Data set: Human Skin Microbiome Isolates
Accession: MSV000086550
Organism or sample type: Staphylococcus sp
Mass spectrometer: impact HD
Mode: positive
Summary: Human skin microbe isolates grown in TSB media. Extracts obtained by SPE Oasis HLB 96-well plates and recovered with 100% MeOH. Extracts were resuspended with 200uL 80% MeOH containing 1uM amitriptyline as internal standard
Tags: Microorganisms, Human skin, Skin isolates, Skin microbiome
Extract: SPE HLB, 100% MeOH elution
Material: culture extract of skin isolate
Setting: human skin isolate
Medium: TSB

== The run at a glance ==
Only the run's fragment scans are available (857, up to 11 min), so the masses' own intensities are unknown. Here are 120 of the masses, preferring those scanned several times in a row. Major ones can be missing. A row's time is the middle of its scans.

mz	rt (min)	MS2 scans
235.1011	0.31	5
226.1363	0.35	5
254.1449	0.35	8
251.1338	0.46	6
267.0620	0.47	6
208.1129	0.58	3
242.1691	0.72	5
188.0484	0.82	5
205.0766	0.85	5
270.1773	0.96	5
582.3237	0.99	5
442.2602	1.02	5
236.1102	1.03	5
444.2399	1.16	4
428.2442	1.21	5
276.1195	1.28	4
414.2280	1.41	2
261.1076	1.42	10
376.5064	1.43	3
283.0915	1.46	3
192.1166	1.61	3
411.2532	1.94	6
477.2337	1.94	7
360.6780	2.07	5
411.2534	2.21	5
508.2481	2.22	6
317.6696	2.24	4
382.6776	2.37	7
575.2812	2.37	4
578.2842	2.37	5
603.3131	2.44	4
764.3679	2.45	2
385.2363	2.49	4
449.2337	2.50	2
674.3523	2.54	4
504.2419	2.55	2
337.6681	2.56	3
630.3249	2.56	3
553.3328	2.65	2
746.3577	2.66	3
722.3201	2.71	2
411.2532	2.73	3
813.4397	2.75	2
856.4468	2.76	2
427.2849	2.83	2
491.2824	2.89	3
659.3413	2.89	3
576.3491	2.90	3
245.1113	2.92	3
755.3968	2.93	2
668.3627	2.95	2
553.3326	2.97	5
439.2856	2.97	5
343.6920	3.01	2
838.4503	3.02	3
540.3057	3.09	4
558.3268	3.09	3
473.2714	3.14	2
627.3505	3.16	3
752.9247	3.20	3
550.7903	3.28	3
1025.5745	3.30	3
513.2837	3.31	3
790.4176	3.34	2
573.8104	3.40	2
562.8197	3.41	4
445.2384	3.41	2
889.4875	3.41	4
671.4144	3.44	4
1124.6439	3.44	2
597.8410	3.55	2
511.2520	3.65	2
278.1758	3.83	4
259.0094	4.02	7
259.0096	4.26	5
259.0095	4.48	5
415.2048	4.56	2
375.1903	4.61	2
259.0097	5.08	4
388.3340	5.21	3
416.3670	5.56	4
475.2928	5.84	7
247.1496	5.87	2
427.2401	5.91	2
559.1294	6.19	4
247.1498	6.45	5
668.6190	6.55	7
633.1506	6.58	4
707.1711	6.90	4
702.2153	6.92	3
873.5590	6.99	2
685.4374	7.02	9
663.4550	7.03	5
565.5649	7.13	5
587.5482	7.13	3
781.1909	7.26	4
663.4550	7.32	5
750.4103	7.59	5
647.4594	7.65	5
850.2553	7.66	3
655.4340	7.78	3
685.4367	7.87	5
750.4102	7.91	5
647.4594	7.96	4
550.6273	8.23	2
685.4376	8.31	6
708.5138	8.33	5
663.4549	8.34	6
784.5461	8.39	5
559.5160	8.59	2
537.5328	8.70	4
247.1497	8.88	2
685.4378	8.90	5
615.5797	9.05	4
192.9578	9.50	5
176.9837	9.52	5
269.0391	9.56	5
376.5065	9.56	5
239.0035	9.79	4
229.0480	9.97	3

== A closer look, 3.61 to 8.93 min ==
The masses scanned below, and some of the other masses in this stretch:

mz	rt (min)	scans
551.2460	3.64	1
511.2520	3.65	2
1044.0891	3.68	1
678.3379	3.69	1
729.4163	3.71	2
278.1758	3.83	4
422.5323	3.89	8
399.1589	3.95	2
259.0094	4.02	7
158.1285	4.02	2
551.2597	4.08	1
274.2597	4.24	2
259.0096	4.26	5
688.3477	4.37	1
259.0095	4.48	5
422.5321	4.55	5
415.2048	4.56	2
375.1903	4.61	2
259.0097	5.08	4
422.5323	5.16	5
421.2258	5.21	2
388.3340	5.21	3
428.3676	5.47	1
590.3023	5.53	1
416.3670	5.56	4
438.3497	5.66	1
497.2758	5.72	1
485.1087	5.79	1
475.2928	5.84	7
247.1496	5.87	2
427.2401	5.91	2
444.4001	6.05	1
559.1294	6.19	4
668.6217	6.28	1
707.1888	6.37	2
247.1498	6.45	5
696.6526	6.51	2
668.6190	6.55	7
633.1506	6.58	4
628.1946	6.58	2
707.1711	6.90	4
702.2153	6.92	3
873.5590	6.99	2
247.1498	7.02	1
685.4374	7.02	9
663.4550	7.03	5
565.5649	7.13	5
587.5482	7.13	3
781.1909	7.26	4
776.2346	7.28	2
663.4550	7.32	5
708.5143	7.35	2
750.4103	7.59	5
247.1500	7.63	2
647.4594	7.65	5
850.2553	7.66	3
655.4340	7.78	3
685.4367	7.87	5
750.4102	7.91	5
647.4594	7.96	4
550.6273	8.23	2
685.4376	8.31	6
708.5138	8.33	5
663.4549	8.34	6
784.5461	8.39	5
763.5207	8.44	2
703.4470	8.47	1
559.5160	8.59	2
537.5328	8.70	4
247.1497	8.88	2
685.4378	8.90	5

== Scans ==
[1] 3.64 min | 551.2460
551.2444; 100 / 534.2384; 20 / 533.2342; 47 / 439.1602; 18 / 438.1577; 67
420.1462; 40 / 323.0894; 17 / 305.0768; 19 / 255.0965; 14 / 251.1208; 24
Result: Losses from the precursor: H2O to 533.2342. Formula: undetermined. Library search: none.

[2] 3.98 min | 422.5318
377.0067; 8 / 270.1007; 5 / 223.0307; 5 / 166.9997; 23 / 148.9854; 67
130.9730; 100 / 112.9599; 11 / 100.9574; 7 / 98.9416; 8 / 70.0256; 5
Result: Reads as inorganic or metal-containing ion.

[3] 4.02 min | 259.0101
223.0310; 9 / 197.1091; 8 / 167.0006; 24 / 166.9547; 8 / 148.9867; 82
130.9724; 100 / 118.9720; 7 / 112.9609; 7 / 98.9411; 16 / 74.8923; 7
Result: Reads as inorganic or metal-containing ion. This scan alone may not settle the call.

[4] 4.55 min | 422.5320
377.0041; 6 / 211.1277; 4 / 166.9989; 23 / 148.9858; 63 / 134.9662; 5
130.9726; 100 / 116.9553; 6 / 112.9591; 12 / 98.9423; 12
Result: Reads as inorganic or metal-containing ion.

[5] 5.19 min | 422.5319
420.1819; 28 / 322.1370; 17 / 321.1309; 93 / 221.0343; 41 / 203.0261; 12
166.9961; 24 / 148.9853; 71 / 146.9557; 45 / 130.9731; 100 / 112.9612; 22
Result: Reads as inorganic or metal-containing ion. This scan alone may not settle the call.

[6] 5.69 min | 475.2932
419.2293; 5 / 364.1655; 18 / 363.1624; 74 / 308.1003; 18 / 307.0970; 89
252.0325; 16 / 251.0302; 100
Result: Best ion formula, uncertain: C26H35N8O+. This ion alone may not settle the call. Some main peaks are unassigned, so the spectrum may be mixed.

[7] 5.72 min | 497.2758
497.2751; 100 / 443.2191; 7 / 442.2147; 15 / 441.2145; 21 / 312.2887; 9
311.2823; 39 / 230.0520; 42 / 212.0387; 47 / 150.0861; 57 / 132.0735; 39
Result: Best ion formula, uncertain: C26H34N8NaO+. This scan alone may not settle the call. Some main peaks are unassigned, so the spectrum may be mixed.

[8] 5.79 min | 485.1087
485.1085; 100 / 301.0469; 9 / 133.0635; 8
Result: Reads as siloxane background ion. This scan alone may not settle the call.

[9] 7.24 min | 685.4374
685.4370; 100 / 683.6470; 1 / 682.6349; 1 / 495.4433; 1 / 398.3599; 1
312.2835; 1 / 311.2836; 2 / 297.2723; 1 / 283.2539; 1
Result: Best ion formula, uncertain: C37H67O7P2+. This scan alone may not settle the call.

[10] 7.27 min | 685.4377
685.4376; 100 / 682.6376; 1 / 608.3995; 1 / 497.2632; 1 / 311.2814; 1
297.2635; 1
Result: Best ion formula, uncertain: C37H67O7P2+. This scan alone may not settle the call.

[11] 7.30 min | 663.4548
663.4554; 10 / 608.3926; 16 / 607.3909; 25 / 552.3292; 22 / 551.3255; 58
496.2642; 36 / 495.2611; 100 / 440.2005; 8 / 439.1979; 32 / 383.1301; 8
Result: Ion formula C42H64O4P+; adduct and structure open. This scan alone may not settle the call.

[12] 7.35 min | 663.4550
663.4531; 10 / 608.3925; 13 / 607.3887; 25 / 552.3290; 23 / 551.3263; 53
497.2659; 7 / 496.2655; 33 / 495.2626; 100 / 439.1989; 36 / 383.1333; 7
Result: Ion formula C42H64O4P+; adduct and structure open. This scan alone may not settle the call.

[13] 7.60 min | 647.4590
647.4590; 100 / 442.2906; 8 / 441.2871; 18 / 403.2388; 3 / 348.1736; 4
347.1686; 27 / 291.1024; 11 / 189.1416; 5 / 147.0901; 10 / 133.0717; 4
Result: Ion formula C42H64O3P+; adduct and structure open. This scan alone may not settle the call.

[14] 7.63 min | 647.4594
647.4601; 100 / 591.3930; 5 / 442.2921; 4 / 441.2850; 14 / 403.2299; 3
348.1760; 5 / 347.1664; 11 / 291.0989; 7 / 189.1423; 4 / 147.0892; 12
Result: Ion formula C42H64O3P+; adduct and structure open. This scan alone may not settle the call.

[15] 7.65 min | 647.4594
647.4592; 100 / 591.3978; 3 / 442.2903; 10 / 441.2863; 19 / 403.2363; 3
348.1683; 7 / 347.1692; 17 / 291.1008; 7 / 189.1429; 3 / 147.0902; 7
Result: Ion formula C42H64O3P+; adduct and structure open. This scan alone may not settle the call.

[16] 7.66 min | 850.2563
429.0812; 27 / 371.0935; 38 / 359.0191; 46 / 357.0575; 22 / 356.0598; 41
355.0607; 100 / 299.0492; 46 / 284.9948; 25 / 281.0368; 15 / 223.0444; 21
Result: Best ion formula, uncertain: C42H44NO18+. This ion alone may not settle the call.
Peak formulas, by exact mass:
223.0444 C7H11O8+
281.0368 C8H11NO10+•
429.0812 C21H17O10+

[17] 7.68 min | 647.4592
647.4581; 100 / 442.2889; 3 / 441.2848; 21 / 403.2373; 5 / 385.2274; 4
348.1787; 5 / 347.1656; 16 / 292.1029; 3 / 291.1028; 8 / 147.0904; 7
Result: Ion formula C42H64O3P+; adduct and structure open. This scan alone may not settle the call.

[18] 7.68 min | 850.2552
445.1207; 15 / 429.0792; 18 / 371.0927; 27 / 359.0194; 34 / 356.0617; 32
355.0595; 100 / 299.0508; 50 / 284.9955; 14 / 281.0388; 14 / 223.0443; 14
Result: Best ion formula, uncertain: C42H44NO18+. This ion alone may not settle the call.
Peak formulas, by exact mass:
223.0443 C7H11O8+
284.9955 C6H7NO12+•
371.0927 C23H15O5+
445.1207 C18H23NO12+•

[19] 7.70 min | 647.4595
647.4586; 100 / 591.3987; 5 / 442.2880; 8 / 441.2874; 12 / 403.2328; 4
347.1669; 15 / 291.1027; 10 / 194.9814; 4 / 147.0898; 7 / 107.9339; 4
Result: Ion formula C42H64O3P+; adduct and structure open. This scan alone may not settle the call.

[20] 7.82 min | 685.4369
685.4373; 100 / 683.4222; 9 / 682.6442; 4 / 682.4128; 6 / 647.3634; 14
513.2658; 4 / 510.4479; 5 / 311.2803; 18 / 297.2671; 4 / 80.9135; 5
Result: Ion formula C42H63NaO4P+; adduct and structure open. This ion alone may not settle the call.

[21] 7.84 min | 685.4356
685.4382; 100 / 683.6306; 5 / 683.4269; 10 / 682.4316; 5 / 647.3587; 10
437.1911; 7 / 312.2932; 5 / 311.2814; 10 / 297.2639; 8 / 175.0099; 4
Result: Ion formula C42H63NaO4P+; adduct and structure open. This ion alone may not settle the call.

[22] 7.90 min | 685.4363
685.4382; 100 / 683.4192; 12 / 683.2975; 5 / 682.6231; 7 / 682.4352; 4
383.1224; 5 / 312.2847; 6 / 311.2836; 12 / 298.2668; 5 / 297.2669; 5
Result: Ion formula C42H63NaO4P+; adduct and structure open. This ion alone may not settle the call.

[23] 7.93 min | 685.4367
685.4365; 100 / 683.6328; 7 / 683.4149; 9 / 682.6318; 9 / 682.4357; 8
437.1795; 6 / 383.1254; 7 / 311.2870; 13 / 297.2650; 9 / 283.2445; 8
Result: Ion formula C42H63NaO4P+; adduct and structure open. This ion alone may not settle the call.

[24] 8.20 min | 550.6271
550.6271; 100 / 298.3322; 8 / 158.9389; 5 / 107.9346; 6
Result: Reads as inorganic or metal-containing ion. This scan alone may not settle the call.

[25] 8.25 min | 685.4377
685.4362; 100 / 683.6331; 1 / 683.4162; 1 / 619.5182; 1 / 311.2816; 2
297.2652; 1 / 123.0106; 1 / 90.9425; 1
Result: Ion formula C42H63NaO4P+; adduct and structure open. This ion alone may not settle the call.

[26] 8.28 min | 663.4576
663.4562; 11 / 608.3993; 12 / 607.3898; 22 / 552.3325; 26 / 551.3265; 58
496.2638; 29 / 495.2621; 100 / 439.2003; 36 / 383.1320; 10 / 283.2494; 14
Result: Ion formula C42H64O4P+; adduct and structure open. This scan alone may not settle the call.

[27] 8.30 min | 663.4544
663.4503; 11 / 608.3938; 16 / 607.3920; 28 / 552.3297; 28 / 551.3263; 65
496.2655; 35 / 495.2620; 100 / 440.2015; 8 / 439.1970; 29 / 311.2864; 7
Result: Ion formula C42H64O4P+; adduct and structure open. This scan alone may not settle the call.

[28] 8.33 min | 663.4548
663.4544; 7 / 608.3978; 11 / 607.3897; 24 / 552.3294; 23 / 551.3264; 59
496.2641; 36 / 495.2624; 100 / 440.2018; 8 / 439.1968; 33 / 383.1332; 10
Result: Ion formula C42H64O4P+; adduct and structure open. This scan alone may not settle the call.

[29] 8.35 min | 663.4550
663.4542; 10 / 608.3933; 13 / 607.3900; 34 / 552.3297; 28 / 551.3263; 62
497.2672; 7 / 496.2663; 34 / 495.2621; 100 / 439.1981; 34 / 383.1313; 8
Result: Ion formula C42H64O4P+; adduct and structure open. This scan alone may not settle the call.

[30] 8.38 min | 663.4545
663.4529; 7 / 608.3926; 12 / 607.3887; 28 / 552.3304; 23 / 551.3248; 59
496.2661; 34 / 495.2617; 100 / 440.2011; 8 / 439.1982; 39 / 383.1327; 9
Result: Ion formula C42H64O4P+; adduct and structure open. This scan alone may not settle the call.

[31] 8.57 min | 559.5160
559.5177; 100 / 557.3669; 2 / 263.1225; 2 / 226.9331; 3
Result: Reads as inorganic or metal-containing ion. This scan alone may not settle the call.

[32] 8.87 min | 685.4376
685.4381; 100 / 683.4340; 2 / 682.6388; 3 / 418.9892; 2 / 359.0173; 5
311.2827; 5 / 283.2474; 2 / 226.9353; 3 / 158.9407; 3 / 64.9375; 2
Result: Ion formula C42H63NaO4P+; adduct and structure open. This ion alone may not settle the call.

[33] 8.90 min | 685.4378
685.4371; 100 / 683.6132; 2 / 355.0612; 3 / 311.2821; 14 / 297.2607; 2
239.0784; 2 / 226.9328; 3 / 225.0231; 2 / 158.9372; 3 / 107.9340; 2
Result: Ion formula C42H63NaO4P+; adduct and structure open. This ion alone may not settle the call.

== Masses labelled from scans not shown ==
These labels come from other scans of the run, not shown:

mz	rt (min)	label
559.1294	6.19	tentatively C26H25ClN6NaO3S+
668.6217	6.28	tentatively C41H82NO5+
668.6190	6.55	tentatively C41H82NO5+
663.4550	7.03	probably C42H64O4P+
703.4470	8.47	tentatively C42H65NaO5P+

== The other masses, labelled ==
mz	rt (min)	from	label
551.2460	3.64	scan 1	not assigned
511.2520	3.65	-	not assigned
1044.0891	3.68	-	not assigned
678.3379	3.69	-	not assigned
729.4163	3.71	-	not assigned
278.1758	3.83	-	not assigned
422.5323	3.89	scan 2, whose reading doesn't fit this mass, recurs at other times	not assigned (perhaps background, or a peak's tail)
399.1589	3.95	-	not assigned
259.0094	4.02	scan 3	probably an inorganic or metal-containing ion
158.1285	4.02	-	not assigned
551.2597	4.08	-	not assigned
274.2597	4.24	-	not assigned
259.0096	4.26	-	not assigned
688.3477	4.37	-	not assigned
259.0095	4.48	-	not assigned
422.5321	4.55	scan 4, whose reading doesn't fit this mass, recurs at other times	not assigned (perhaps background, or a peak's tail)
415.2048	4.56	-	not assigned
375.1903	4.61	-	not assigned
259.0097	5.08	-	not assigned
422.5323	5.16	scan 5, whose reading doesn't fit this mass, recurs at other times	not assigned (perhaps background, or a peak's tail)
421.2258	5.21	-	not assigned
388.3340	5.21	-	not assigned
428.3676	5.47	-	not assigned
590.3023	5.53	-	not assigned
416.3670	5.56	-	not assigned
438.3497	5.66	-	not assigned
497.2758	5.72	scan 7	tentatively C26H34N8NaO+ (the spectrum may be mixed)
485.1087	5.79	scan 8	probably a siloxane background ion
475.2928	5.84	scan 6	tentatively C26H35N8O+ (the spectrum may be mixed)
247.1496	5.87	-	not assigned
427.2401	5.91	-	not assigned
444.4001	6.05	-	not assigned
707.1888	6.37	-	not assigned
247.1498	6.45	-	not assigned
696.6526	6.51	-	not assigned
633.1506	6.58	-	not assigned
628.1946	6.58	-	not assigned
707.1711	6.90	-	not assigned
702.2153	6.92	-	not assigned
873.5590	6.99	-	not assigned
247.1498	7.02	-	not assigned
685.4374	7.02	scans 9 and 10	tentatively C37H67O7P2+
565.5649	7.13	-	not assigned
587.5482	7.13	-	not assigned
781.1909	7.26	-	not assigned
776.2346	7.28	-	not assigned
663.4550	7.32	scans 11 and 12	probably C42H64O4P+
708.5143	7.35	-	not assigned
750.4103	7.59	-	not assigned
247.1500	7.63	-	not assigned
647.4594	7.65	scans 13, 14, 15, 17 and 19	probably C42H64O3P+
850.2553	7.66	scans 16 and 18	tentatively C42H44NO18+
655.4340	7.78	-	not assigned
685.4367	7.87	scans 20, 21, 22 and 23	probably C42H63NaO4P+
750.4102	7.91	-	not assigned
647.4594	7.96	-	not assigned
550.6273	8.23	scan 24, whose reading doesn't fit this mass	not assigned
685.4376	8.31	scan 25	probably C42H63NaO4P+
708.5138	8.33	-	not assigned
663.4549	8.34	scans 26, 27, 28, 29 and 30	probably C42H64O4P+
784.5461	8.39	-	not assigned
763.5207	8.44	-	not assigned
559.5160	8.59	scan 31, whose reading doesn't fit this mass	not assigned
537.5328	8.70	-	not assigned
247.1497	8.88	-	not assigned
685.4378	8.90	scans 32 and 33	probably C42H63NaO4P+